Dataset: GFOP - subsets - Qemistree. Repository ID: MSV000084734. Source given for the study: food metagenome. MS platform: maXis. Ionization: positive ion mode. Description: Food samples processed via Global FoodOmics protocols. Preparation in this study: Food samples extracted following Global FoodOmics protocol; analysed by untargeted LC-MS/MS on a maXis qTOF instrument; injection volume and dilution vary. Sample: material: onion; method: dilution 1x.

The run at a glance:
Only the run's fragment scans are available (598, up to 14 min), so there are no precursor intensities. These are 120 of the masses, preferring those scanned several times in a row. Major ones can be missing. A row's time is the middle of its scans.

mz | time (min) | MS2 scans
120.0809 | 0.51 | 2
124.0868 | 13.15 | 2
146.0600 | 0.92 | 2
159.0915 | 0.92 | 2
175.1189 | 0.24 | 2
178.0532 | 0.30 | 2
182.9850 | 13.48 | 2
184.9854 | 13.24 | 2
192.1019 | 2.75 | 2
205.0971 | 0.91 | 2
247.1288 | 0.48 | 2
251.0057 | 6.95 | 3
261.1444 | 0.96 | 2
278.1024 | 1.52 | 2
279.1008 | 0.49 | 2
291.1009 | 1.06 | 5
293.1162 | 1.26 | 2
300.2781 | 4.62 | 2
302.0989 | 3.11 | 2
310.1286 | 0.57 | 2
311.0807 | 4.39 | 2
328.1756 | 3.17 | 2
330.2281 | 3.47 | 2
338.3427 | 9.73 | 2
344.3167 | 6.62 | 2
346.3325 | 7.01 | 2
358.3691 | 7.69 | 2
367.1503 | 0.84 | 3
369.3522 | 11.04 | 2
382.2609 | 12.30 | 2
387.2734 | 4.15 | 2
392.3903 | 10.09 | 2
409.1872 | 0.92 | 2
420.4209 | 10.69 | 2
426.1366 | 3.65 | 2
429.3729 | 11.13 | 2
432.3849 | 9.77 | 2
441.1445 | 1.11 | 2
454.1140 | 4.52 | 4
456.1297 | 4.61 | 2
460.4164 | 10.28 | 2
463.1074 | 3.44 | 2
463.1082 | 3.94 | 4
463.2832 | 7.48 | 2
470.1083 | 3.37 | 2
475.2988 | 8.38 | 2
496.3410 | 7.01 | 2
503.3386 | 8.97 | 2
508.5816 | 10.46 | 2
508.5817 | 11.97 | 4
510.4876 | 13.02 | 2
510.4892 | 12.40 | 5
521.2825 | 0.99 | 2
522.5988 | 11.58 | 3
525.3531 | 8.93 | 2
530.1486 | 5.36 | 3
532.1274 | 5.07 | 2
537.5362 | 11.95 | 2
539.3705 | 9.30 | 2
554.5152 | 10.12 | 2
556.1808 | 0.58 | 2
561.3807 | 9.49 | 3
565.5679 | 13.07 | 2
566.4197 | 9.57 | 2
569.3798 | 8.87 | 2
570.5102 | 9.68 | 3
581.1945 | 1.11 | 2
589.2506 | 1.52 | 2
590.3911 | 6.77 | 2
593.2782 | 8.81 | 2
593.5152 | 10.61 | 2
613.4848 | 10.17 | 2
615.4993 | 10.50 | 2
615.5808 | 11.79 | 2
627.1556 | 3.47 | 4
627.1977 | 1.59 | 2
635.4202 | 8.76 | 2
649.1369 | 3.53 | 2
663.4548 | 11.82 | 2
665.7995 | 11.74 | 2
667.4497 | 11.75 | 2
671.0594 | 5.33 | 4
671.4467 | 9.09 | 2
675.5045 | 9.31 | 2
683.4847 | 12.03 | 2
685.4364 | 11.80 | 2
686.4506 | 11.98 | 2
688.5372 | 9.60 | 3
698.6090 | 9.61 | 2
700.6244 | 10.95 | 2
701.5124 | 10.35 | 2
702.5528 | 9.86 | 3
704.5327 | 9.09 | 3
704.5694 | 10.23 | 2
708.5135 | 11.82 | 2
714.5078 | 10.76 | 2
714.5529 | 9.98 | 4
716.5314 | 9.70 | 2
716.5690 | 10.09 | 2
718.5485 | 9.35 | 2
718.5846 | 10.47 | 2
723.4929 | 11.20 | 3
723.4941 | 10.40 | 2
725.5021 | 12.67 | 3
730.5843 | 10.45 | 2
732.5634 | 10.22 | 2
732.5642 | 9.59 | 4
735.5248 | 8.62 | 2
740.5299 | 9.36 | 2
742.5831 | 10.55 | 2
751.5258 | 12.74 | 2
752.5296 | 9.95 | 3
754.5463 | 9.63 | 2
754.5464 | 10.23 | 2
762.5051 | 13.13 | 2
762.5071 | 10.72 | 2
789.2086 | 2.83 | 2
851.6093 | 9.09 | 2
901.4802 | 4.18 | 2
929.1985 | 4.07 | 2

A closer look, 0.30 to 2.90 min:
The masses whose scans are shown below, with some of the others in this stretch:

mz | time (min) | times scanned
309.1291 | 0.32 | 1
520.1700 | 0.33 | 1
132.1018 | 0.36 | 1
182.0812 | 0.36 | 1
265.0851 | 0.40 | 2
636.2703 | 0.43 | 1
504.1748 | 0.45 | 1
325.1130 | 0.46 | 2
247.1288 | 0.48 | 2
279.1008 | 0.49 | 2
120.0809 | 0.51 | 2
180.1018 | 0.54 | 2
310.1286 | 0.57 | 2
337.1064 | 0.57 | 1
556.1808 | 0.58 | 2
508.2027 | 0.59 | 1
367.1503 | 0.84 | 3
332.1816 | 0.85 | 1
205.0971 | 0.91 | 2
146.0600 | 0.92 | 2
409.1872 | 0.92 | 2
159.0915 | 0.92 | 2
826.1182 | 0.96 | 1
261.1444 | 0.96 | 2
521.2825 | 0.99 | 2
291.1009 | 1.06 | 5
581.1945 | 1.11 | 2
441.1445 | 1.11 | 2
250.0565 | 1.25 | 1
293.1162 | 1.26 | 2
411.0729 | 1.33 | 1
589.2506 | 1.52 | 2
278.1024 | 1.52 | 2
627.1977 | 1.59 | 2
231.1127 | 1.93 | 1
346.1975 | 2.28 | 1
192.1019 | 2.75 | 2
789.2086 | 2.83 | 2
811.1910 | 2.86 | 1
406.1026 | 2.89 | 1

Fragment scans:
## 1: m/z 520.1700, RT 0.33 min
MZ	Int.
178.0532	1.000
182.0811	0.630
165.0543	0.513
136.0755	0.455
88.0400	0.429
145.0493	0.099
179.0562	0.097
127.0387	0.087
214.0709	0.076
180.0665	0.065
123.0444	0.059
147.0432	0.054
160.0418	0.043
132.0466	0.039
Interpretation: Small ions: 123.0444 C7H7O2+, 88.0400 C3H6NO2+.

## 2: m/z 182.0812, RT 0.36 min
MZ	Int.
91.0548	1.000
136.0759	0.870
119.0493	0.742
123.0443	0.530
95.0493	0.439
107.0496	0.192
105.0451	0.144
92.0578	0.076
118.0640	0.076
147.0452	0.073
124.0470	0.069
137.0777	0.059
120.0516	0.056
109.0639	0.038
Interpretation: C9H11NO3, seen as [M+H]+. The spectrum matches Tyrosine, NC(Cc1ccc(O)cc1)C(=O)O (MSI level 2).
Fragment ions:
- 91.0548 C7H7+ benzyl/tropylium
- 95.0493 C6H7O+ from *c1ccc(O)cc1
- 107.0496 C7H7O+ hydroxybenzyl
- 109.0639 C7H9O+ from *Cc1ccc(O)cc1
- 119.0493 C8H7O+
- 123.0443 C7H7O2+
- 136.0759 C8H10NO+ tyrosine immonium

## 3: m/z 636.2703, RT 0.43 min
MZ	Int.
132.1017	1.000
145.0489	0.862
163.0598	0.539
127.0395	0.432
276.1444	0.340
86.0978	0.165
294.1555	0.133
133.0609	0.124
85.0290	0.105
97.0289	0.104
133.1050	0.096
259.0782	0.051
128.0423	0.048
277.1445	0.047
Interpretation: Small ions: 127.0395 C6H7O3+, 97.0289 C5H5O2+, 85.0290 C4H5O2+.

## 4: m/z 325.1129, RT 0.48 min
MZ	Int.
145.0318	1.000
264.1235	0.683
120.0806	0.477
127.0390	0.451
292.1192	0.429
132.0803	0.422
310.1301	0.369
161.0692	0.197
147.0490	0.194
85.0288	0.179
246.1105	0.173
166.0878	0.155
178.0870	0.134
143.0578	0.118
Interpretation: Small ions: 132.0803 C9H10N+, 120.0806 C8H10N+, 85.0288 C4H5O2+.

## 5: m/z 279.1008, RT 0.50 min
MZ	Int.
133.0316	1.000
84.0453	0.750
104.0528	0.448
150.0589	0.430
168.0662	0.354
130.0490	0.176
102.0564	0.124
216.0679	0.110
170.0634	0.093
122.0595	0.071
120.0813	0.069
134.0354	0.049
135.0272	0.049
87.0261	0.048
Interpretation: Formula C10H18N2O5S, ion [M+H]+. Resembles gamma-Glutamylmethionine (C(=O)(O)C(N)CCC(=O)NC(CCSC)C(=O)O) but not peak for peak; possibly an isomer.
Fragment ions:
- 84.0453 C4H6NO+
- 87.0261 C4H7S+
- 104.0528 C4H10NS+
- 122.0595 C7H8NO+
- 130.0490 C5H8NO3+
- 133.0316 C5H9O2S+
- 150.0589 C5H12NO2S+
- 168.0662 C8H10NO3+
- 170.0634 C8H12NOS+
- 216.0679 C9H14NO3S+

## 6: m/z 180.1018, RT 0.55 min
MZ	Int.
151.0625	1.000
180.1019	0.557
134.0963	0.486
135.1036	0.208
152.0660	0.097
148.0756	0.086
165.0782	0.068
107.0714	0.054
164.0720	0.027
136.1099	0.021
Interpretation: Ion C10H14NO2+, likely [M+H]+ of C10H13NO2; structure open. Confidence 1.00. Likely class: Pyridines and derivatives.
Fragment ions:
- 134.0963 C9H12N+
- 135.1036 C9H13N+•
- 148.0756 C9H10NO+
- 151.0625 C8H9NO2+•
- 180.1019 precursor

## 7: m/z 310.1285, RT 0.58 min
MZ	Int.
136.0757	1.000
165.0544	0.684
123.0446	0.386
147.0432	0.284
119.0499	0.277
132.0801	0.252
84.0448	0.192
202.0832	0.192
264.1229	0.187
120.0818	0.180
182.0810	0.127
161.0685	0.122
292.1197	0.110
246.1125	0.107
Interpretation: Ion C15H20NO6+, likely [M+H]+ of C15H19NO6; structure open. Confidence 0.93.
Chance of each structure for C15H19NO6 [M+H]+:
- 0.07 CC(CCC(=O)NC(Cc1ccc(O)cc1)C(=O)O)C(=O)O (in silico)
- 0.07 O=C(O)CCCCC(=O)NC(Cc1ccc(O)cc1)C(=O)O (in silico)
- 0.86 something else
Fragment ions:
- 84.0448 C4H6NO+
- 119.0499 C8H7O+
- 120.0818 C8H10N+
- 123.0446 C7H7O2+
- 132.0801 C9H10N+
- 136.0757 C8H10NO+
- 147.0432 C9H7O2+
- 165.0544 C9H9O3+
- 182.0810 C9H12NO3+
- 246.1125 C14H16NO3+
- 264.1229 C14H18NO4+
- 292.1197 C15H18NO5+

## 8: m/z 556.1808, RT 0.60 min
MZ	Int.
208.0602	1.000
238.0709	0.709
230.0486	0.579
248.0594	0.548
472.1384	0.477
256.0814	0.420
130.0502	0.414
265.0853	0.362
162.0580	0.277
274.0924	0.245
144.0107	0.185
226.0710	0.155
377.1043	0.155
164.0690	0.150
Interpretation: Ion C20H34N3O13S+, likely [M+H]+ of C20H33N3O13S; structure open. Confidence 0.95. Likely class: Carboxylic acids and derivatives.
Fragment ions:
- 130.0502 C5H8NO3+
- 144.0107 C5H6NO2S+
- 162.0580 C6H12NO2S+
- 208.0602 C10H10NO4+
- 226.0710 C10H12NO5+
- 230.0486 C9H12NO4S+
- 238.0709 C11H12NO5+
- 248.0594 C9H14NO5S+
- 256.0814 C11H14NO6+
- 274.0924 C11H16NO7+
- 472.1384 C19H26N3O9S+

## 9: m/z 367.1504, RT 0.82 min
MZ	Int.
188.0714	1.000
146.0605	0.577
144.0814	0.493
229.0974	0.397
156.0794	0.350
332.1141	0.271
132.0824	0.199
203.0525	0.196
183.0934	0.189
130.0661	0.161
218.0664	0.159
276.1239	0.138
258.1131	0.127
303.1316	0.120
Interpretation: Tentative: 1-beta-D-Glucopyranosyl-L-tryptophan (C17H22N2O7, [M+H]+), NC(Cc1cn(C2OC(CO)C(O)C(O)C2O)c2ccccc12)C(=O)O, or a close isomer.
Fragment ions:
- 130.0661 C9H8N+
- 144.0814 C10H10N+
- 146.0605 C9H8NO+
- 188.0714 C11H10NO2+
- 218.0664 C8H12NO6+
- 229.0974 C13H13N2O2+
- 258.1131 C15H16NO3+
- 276.1239 C15H18NO4+
- 303.1316 C13H21NO7+•
- 332.1141 C17H18NO6+

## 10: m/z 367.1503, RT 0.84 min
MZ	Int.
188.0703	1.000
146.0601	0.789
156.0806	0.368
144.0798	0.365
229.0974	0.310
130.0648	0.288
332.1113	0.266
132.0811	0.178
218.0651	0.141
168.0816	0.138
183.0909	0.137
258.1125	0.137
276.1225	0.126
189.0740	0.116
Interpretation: Neutral formula C17H22N2O7 ([M+H]+); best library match 1-beta-D-Glucopyranosyl-L-tryptophan, SMILES NC(Cc1cn(C2OC(CO)C(O)C(O)C2O)c2ccccc12)C(=O)O.
Fragment ions:
- 130.0648 C9H8N+ indolylmethyl (quinolinium)
- 132.0811 C9H10N+
- 146.0601 C9H8NO+
- 156.0806 C11H10N+
- 168.0816 C12H10N+
- 183.0909 C12H11N2+
- 188.0703 C11H10NO2+
- 218.0651 C8H12NO6+
- 229.0974 C13H13N2O2+
- 258.1125 C15H16NO3+
- 276.1225 C15H18NO4+
- 332.1113 C17H18NO6+

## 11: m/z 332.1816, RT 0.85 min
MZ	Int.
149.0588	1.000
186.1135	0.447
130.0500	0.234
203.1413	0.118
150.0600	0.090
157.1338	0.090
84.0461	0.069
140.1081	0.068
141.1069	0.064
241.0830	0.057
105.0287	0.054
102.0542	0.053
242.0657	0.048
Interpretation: Ion formula probably C14H26N3O6+. Confidence 0.56.
Fragment ions:
- 102.0542 C4H8NO2+
- 105.0287 C2H5N2O3+
- 130.0500 C5H8NO3+
- 157.1338 C8H17N2O+
- 186.1135 C9H16NO3+
- 203.1413 C12H17N3+•

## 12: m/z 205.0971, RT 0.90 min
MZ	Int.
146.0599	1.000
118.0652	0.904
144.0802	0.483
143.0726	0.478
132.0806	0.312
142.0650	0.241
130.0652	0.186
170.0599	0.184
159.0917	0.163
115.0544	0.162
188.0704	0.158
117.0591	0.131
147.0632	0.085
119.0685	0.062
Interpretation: Putatively Tryptophan (C11H12N2O2, [M+H]+): NC(Cc1c[nH]c2ccccc12)C(=O)O.
Fragment ions:
- 115.0544 C9H7+
- 118.0652 C8H8N+ from *c1c[nH]c2ccccc12
- 130.0652 C9H8N+ indolylmethyl (quinolinium)
- 132.0806 C9H10N+ from *Cc1c[nH]c2ccccc12
- 142.0650 C10H8N+
- 143.0726 C10H9N+•
- 144.0802 C10H10N+
- 146.0599 C9H8NO+
- 159.0917 C10H11N2+ tryptophan immonium
- 170.0599 C11H8NO+
- 188.0704 C11H10NO2+

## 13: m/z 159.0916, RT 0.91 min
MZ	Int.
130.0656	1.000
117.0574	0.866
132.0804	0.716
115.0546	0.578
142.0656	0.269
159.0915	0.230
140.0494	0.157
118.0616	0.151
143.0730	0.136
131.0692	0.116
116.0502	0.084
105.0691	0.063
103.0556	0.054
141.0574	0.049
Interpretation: Ion C10H11N2+, likely [M+H]+ of C10H10N2; structure open. Confidence 0.94. Likely class: Indoles and derivatives.
Chance of each structure for C10H10N2 [M+H]+:
- 0.39 1,2,3,4-tetrahydropyrrolo[2,3-b]indole, c1ccc2c3c([nH]c2c1)NCC3
- 0.10 3-(aziridin-2-yl)-1H-indole, c1ccc2c(C3CN3)c[nH]c2c1
- 0.06 2-(1H-indol-3-yl)ethanimine, N=CCc1c[nH]c2ccccc12
- 0.45 something else
Fragment ions:
- 105.0691 C8H9+
- 115.0546 C9H7+
- 116.0502 C8H6N+
- 117.0574 C8H7N+•
- 130.0656 C9H8N+
- 132.0804 C9H10N+
- 142.0656 C10H8N+
- 143.0730 C10H9N+•
- 159.0915 precursor

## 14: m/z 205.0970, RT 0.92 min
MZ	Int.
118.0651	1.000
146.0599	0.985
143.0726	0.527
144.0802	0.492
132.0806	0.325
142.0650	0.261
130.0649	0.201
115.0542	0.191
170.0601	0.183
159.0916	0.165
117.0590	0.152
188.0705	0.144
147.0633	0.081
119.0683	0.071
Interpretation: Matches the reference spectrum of Tryptophan. Formula C11H12N2O2, ion [M+H]+, structure NC(Cc1c[nH]c2ccccc12)C(=O)O.
Fragment ions:
- 115.0542 C9H7+
- 118.0651 C8H8N+ from *c1c[nH]c2ccccc12
- 130.0649 C9H8N+ indolylmethyl (quinolinium)
- 132.0806 C9H10N+ from *Cc1c[nH]c2ccccc12
- 142.0650 C10H8N+
- 143.0726 C10H9N+•
- 144.0802 C10H10N+
- 146.0599 C9H8NO+
- 159.0916 C10H11N2+ tryptophan immonium
- 170.0601 C11H8NO+
- 188.0705 C11H10NO2+

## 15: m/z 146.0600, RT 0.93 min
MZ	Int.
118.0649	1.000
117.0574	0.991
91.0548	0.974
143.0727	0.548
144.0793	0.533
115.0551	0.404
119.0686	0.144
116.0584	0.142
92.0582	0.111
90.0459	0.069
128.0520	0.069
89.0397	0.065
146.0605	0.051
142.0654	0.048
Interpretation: The ion is C9H8NO+. May be an in-source fragment. Confidence 1.00.
Fragment ions:
- 91.0548 C7H7+
- 117.0574 C8H7N+•
- 118.0649 C8H8N+
- 146.0605 precursor

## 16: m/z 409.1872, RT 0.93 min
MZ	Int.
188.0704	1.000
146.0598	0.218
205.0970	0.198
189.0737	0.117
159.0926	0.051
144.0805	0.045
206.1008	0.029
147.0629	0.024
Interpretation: Elutes with scan 12, and the two masses fit one molecule, C11H12N2O2, as [M+H]+ there and [2M+H]+ here. So this ion is probably C22H25N4O4+.
Fragment ions:
- 144.0805 C10H10N+
- 146.0598 C9H8NO+
- 159.0926 C10H11N2+
- 188.0704 C11H10NO2+
- 205.0970 C11H13N2O2+

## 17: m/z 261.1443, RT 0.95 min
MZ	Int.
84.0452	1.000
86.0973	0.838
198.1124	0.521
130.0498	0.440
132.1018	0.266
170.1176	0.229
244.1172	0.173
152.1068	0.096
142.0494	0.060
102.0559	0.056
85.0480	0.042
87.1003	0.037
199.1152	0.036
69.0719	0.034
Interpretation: Neutral formula C11H20N2O5 ([M+H]+); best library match gamma-Glutamylleucine, SMILES CC(C)CC(N=C(O)CCC(N)C(=O)O)C(=O)O. Isomers are not excluded.
Fragment ions:
- 84.0452 C4H6NO+
- 86.0973 C5H12N+
- 130.0498 C5H8NO3+
- 132.1018 C6H14NO2+
- 142.0494 C6H8NO3+
- 152.1068 C9H14NO+
- 170.1176 C9H16NO2+
- 198.1124 C10H16NO3+

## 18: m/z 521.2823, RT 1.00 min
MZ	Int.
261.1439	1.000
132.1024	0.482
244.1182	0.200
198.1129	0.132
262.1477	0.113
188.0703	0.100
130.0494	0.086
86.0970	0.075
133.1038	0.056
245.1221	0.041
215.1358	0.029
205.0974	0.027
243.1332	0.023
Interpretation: Elutes with scan 17, and the two masses fit one molecule, C11H20N2O5, as [M+H]+ there and [2M+H]+ here. The ion is then C22H41N4O10+.
Fragment ions:
- 86.0970 C5H12N+
- 130.0494 C5H8NO3+
- 132.1024 C6H14NO2+
- 188.0703 C11H10NO2+
- 198.1129 C10H16NO3+
- 244.1182 C11H18NO5+
- 261.1439 C11H21N2O5+

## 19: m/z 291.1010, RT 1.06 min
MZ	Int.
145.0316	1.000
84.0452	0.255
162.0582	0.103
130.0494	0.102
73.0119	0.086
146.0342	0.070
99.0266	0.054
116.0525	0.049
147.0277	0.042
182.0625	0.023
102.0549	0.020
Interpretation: The ion is C11H19N2O5S+. Confidence 1.00.
Fragment ions:
- 84.0452 C4H6NO+
- 99.0266 C5H7S+
- 116.0525 C5H10NS+
- 130.0494 C5H8NO3+
- 145.0316 C6H9O2S+
- 162.0582 C6H12NO2S+

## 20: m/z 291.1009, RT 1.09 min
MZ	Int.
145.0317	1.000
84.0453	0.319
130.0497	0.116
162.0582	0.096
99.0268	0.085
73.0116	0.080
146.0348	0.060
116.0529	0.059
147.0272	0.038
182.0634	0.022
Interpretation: The ion is C11H19N2O5S+. Confidence 1.00. Likely class: Carboxylic acids and derivatives.
Fragment ions:
- 73.0116 C3H5S+
- 84.0453 C4H6NO+
- 99.0268 C5H7S+
- 116.0529 C5H10NS+
- 130.0497 C5H8NO3+
- 145.0317 C6H9O2S+
- 162.0582 C6H12NO2S+

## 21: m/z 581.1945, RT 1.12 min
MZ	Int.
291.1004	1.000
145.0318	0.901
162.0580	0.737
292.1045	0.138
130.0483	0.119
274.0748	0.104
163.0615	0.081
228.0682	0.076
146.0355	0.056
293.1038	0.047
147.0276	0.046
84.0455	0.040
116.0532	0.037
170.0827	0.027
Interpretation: The ion is C22H37N4O10S2+. Confidence 0.95.
Fragment ions:
- 145.0318 C6H9O2S+
- 162.0580 C6H12NO2S+
- 274.0748 C11H16NO5S+

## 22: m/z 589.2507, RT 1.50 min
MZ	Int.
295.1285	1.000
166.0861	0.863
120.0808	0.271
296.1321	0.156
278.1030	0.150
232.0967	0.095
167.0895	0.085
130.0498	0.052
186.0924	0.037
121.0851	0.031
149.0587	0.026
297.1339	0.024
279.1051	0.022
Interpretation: The ion is C28H37N4O10+. Confidence 1.00.
Fragment ions:
- 120.0808 C8H10N+
- 130.0498 C5H8NO3+
- 166.0861 C9H12NO2+
- 232.0967 C13H14NO3+
- 278.1030 C14H16NO5+
- 295.1285 C14H19N2O5+

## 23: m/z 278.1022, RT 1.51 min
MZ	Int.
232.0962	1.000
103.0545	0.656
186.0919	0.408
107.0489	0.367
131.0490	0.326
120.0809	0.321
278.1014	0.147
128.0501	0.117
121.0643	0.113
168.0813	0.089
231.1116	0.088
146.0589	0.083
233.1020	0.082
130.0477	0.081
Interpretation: The ion is C14H16NO5+. Confidence 1.00. Likely class: Carboxylic acids and derivatives.
Fragment ions:
- 103.0545 C8H7+
- 107.0489 C7H7O+
- 120.0809 C8H10N+
- 121.0643 C8H9O+
- 128.0501 C9H6N+
- 131.0490 C9H7O+
- 168.0813 C12H10N+
- 186.0919 C12H12NO+
- 232.0962 C13H14NO3+
- 278.1014 precursor

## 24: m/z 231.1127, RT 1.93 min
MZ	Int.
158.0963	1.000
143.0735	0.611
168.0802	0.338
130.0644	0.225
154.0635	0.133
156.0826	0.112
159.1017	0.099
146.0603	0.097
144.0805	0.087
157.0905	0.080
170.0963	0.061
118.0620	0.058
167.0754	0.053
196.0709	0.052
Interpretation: Neutral formula C13H14N2O2 ([M+H]+); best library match Tetrahydroharman-3-carboxylic acid, SMILES CC1NC(C(=O)O)Cc2c1[nH]c1ccccc21.
Fragment ions:
- 130.0644 C9H8N+ indolylmethyl (quinolinium)
- 143.0735 C10H9N+•
- 144.0805 C10H10N+
- 146.0603 C9H8NO+
- 158.0963 C11H12N+
- 168.0802 C12H10N+
- 170.0963 C12H12N+

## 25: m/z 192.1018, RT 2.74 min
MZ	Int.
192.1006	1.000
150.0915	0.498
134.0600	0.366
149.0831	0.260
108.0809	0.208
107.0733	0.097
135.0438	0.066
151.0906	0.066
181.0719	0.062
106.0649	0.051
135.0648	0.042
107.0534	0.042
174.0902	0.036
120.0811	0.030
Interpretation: The ion is C11H14NO2+. Confidence 1.00.
Fragment ions:
- 106.0649 C7H8N+
- 107.0733 C7H9N+•
- 108.0809 C7H10N+
- 120.0811 C8H10N+
- 134.0600 C8H8NO+
- 135.0438 C8H7O2+
- 149.0831 C9H11NO+•
- 150.0915 C9H12NO+
- 192.1006 precursor

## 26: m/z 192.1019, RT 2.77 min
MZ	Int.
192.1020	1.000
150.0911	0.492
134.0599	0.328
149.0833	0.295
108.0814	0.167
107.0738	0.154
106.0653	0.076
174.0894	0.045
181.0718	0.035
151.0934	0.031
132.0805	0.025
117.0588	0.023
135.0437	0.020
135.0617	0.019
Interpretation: The ion is C11H14NO2+. Confidence 1.00.
Fragment ions:
- 106.0653 C7H8N+
- 107.0738 C7H9N+•
- 108.0814 C7H10N+
- 132.0805 C9H10N+
- 134.0599 C8H8NO+
- 135.0437 C8H7O2+
- 149.0833 C9H11NO+•
- 150.0911 C9H12NO+
- 192.1020 precursor

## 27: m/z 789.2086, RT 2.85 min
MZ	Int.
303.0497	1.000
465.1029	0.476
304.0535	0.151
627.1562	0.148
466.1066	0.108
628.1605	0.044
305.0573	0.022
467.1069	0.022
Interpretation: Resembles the [M+H]+ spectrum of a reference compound (CC1OC(OCC2OC(Oc3c(-c4ccc(O)c(O)c4)oc4cc(OC5OC(CO)C(O)C(O)C5O)cc(O)c4c3=O)C(O)C(O)C2O)C(O)C(O)C1O, m/z 773.2135); the precursor differs by +O. So [M+H]+ of C33H40O22. Reads as an extra oxygen (hydroxylated or oxidized form). Treat the relationship as a lead only.
Fragment ions:
- 303.0497 C15H11O7+
- 465.1029 C21H21O12+
- 627.1562 C27H31O17+

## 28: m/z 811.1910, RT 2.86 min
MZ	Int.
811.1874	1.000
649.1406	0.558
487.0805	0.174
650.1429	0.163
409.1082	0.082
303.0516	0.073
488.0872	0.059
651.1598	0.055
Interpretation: Elutes with scan 27, and together they fit one molecule, C33H40O22, as [M+H]+ there and [M+Na]+ here. So this ion is probably C33H40NaO22+.
Chance of each structure for C33H40O22 [M+Na]+:
- 0.06 O=c1c(OC2OC(CO)C(O)C(O)C2O)c(-c2ccc(O)c(O)c2)oc2cc(OC3OC(COC4OC(CO)C(O)C(O)C4O)C(O)C(O)C3O)cc(O)c12
- 0.05 O=c1cc2oc(-c3cc(O)c(O)c(OC4OC(CO)C(O)C(O)C4O)c3)c(OC3OC(CO)C(O)C(O)C3O)cc-2c(OC2OC(CO)C(O)C(O)C2O)c1
- 0.89 something else
Fragment ions:
- 303.0516 C15H11O7+
- 409.1082 C26H17O5+
- 487.0805 C12H23O20+
- 811.1874 precursor

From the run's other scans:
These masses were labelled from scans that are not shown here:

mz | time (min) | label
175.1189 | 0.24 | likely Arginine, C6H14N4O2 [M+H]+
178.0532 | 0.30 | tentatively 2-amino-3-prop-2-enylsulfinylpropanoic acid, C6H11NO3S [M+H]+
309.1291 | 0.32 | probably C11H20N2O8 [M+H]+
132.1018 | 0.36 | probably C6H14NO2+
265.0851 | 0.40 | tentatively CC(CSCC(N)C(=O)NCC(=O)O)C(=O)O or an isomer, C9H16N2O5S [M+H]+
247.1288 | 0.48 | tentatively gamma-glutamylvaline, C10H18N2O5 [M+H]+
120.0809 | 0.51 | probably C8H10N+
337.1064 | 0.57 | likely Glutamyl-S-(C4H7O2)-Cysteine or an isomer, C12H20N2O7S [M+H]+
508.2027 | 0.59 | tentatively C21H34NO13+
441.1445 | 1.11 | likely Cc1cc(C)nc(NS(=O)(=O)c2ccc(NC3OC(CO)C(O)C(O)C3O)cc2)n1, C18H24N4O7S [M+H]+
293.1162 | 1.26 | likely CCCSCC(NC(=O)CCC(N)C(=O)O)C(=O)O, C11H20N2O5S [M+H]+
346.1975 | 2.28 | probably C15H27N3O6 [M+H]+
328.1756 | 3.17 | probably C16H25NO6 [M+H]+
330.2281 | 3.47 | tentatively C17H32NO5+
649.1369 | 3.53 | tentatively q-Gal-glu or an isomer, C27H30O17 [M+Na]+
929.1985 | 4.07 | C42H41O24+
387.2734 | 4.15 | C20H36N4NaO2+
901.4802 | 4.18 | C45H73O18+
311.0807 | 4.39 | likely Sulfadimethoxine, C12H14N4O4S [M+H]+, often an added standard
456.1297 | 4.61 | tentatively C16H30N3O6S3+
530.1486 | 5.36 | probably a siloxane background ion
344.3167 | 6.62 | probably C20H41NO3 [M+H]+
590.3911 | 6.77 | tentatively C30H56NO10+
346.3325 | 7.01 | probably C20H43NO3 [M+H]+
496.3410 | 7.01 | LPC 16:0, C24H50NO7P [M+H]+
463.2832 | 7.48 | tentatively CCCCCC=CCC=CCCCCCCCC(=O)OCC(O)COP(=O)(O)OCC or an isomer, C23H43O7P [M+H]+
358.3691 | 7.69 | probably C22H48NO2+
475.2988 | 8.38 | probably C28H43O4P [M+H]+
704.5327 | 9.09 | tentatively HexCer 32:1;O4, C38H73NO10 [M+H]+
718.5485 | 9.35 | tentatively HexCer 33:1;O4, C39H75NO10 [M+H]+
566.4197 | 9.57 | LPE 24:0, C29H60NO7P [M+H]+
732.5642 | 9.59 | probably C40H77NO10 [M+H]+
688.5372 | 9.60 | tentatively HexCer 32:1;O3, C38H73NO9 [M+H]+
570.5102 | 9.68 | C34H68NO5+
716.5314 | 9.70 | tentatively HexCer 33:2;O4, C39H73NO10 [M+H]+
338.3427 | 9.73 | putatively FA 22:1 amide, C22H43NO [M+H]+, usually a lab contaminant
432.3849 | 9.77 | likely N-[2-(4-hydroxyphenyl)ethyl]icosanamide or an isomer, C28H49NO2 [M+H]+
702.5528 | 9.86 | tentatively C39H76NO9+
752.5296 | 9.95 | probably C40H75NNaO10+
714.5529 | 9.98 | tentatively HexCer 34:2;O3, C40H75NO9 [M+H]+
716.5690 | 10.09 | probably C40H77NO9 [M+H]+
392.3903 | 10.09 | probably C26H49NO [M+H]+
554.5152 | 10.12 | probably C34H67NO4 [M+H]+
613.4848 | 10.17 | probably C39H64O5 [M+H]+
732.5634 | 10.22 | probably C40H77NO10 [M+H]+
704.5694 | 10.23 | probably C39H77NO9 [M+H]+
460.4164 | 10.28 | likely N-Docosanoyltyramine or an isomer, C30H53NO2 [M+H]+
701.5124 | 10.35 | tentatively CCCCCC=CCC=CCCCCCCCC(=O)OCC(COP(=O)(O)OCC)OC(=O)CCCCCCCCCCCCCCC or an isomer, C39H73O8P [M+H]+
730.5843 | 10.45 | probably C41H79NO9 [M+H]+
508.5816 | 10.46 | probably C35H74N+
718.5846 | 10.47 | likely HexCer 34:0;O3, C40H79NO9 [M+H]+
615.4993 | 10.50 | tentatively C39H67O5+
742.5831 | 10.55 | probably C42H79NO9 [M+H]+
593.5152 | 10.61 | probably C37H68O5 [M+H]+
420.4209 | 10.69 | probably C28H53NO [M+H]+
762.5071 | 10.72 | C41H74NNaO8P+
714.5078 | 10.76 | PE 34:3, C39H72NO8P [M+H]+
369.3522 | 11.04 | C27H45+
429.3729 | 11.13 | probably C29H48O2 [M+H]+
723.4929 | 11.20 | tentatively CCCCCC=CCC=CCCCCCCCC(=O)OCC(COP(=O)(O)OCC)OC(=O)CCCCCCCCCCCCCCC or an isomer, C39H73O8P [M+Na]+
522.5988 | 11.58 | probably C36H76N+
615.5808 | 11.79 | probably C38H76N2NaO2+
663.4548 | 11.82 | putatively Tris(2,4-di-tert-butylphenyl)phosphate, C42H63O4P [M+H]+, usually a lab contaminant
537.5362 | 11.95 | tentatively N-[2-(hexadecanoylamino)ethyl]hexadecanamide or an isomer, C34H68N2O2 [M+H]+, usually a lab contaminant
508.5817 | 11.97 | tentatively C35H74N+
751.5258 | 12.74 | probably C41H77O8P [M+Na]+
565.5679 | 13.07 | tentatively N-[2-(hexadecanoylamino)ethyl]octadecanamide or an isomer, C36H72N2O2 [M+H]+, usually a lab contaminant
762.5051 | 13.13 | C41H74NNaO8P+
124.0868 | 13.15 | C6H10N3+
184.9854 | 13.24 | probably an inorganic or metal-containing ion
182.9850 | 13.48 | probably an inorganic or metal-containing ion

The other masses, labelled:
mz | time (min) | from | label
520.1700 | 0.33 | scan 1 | not assigned
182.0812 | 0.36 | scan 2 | putatively Tyrosine, C9H11NO3 [M+H]+
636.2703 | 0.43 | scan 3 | not assigned
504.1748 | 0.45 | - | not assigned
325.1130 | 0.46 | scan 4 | not assigned
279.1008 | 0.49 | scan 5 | tentatively gamma-Glutamylmethionine or an isomer, C10H18N2O5S [M+H]+
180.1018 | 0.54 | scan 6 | probably C10H13NO2 [M+H]+
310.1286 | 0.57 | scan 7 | probably C15H19NO6 [M+H]+
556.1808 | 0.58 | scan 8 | probably C20H33N3O13S [M+H]+
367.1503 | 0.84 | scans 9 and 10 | putatively 1-beta-D-Glucopyranosyl-L-tryptophan, C17H22N2O7 [M+H]+
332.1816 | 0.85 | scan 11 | tentatively C14H26N3O6+
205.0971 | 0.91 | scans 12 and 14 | putatively Tryptophan, C11H12N2O2 [M+H]+
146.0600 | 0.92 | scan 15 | C9H8NO+
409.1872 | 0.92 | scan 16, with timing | probably [2M+H]+ of the molecule that gives 205.0971 (putatively Tryptophan)
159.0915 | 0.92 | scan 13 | probably C10H10N2 [M+H]+
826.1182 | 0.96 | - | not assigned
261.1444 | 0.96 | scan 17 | putatively gamma-Glutamylleucine or an isomer, C11H20N2O5 [M+H]+
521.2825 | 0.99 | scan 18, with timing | probably [2M+H]+ of the molecule that gives 261.1444 (putatively gamma-Glutamylleucine or an isomer)
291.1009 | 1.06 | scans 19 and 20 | C11H19N2O5S+
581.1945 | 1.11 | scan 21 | C22H37N4O10S2+
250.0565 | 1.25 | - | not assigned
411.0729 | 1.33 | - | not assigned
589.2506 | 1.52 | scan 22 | C28H37N4O10+
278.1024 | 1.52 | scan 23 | C14H16NO5+
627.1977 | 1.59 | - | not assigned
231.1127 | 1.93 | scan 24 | putatively Tetrahydroharman-3-carboxylic acid, C13H14N2O2 [M+H]+
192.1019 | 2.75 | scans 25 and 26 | C11H14NO2+
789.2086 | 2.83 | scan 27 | probably C33H40O22 [M+H]+
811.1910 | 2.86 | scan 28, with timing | probably [M+Na]+ of the molecule that gives 789.2086 (C33H40O22)
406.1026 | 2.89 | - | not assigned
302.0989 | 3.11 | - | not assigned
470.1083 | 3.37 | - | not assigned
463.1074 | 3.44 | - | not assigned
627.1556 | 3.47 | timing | probably [M+H]+ of the molecule that gives 649.1369 (tentatively q-Gal-glu or an isomer)
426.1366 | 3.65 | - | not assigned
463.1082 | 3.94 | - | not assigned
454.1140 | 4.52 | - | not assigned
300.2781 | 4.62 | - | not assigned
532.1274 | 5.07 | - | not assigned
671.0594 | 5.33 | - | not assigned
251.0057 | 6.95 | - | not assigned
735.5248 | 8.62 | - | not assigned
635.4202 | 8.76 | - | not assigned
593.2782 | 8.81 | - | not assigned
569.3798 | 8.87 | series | likely a PEG-type polymer or detergent, in a series with steps of C2H4O
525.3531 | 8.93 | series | likely a PEG-type polymer or detergent, in a series with steps of C2H4O
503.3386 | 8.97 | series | likely a PEG-type polymer or detergent, in a series with steps of C2H4O
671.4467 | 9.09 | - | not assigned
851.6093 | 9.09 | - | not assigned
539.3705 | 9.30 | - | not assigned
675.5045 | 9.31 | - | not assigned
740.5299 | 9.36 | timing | probably [M+Na]+ of the molecule that gives 718.5485 (tentatively HexCer 33:1;O4)
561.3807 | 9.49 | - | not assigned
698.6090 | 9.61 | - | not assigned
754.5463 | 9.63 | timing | probably [M+Na]+ of the molecule that gives 732.5642 (C40H77NO10)
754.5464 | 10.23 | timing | probably [M+Na]+ of the molecule that gives 732.5634 (C40H77NO10)
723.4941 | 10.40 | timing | probably [M+Na]+ of the molecule that gives 701.5124 (C39H73O8P)
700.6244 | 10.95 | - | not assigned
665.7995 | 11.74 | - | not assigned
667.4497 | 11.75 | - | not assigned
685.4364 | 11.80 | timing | probably [M+Na]+ of the molecule that gives 663.4548 (putatively Tris(2,4-di-tert-butylphenyl)phosphate), usually a lab contaminant
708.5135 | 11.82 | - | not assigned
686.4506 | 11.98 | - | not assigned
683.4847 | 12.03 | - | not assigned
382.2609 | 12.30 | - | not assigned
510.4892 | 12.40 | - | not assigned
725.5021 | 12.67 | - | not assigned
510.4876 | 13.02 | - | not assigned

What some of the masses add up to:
- At 0.91 min, 2 masses probably come from one molecule, putatively Tryptophan (C11H12N2O2): 205.0971 [M+H]+ and 409.1872 [2M+H]+.
- At 0.96 min, 2 masses probably come from one molecule, putatively gamma-Glutamylleucine or an isomer (C11H20N2O5): 261.1444 [M+H]+ and 521.2825 [2M+H]+.
- At 2.83 min, 2 masses probably come from one molecule, C33H40O22: 789.2086 [M+H]+ and 811.1910 [M+Na]+.
- At 3.53 min, 2 masses probably come from one molecule, tentatively q-Gal-glu or an isomer (C27H30O17): 649.1369 [M+Na]+ and 627.1556 [M+H]+.
- At 9.35 min, 2 masses probably come from one molecule, tentatively HexCer 33:1;O4 (C39H75NO10): 718.5485 [M+H]+ and 740.5299 [M+Na]+.
- At 9.59 min, 2 masses probably come from one molecule, C40H77NO10: 732.5642 [M+H]+ and 754.5463 [M+Na]+.
- At 10.22 min, 2 masses probably come from one molecule, C40H77NO10: 732.5634 [M+H]+ and 754.5464 [M+Na]+.
- At 10.35 min, 2 masses probably come from one molecule, tentatively CCCCCC=CCC=CCCCCCCCC(=O)OCC(COP(=O)(O)OCC)OC(=O)CCCCCCCCCCCCCCC or an isomer (C39H73O8P): 701.5124 [M+H]+ and 723.4941 [M+Na]+.
- At 11.82 min, 2 masses probably come from one molecule, putatively Tris(2,4-di-tert-butylphenyl)phosphate (C42H63O4P), usually a lab contaminant: 663.4548 [M+H]+ and 685.4364 [M+Na]+.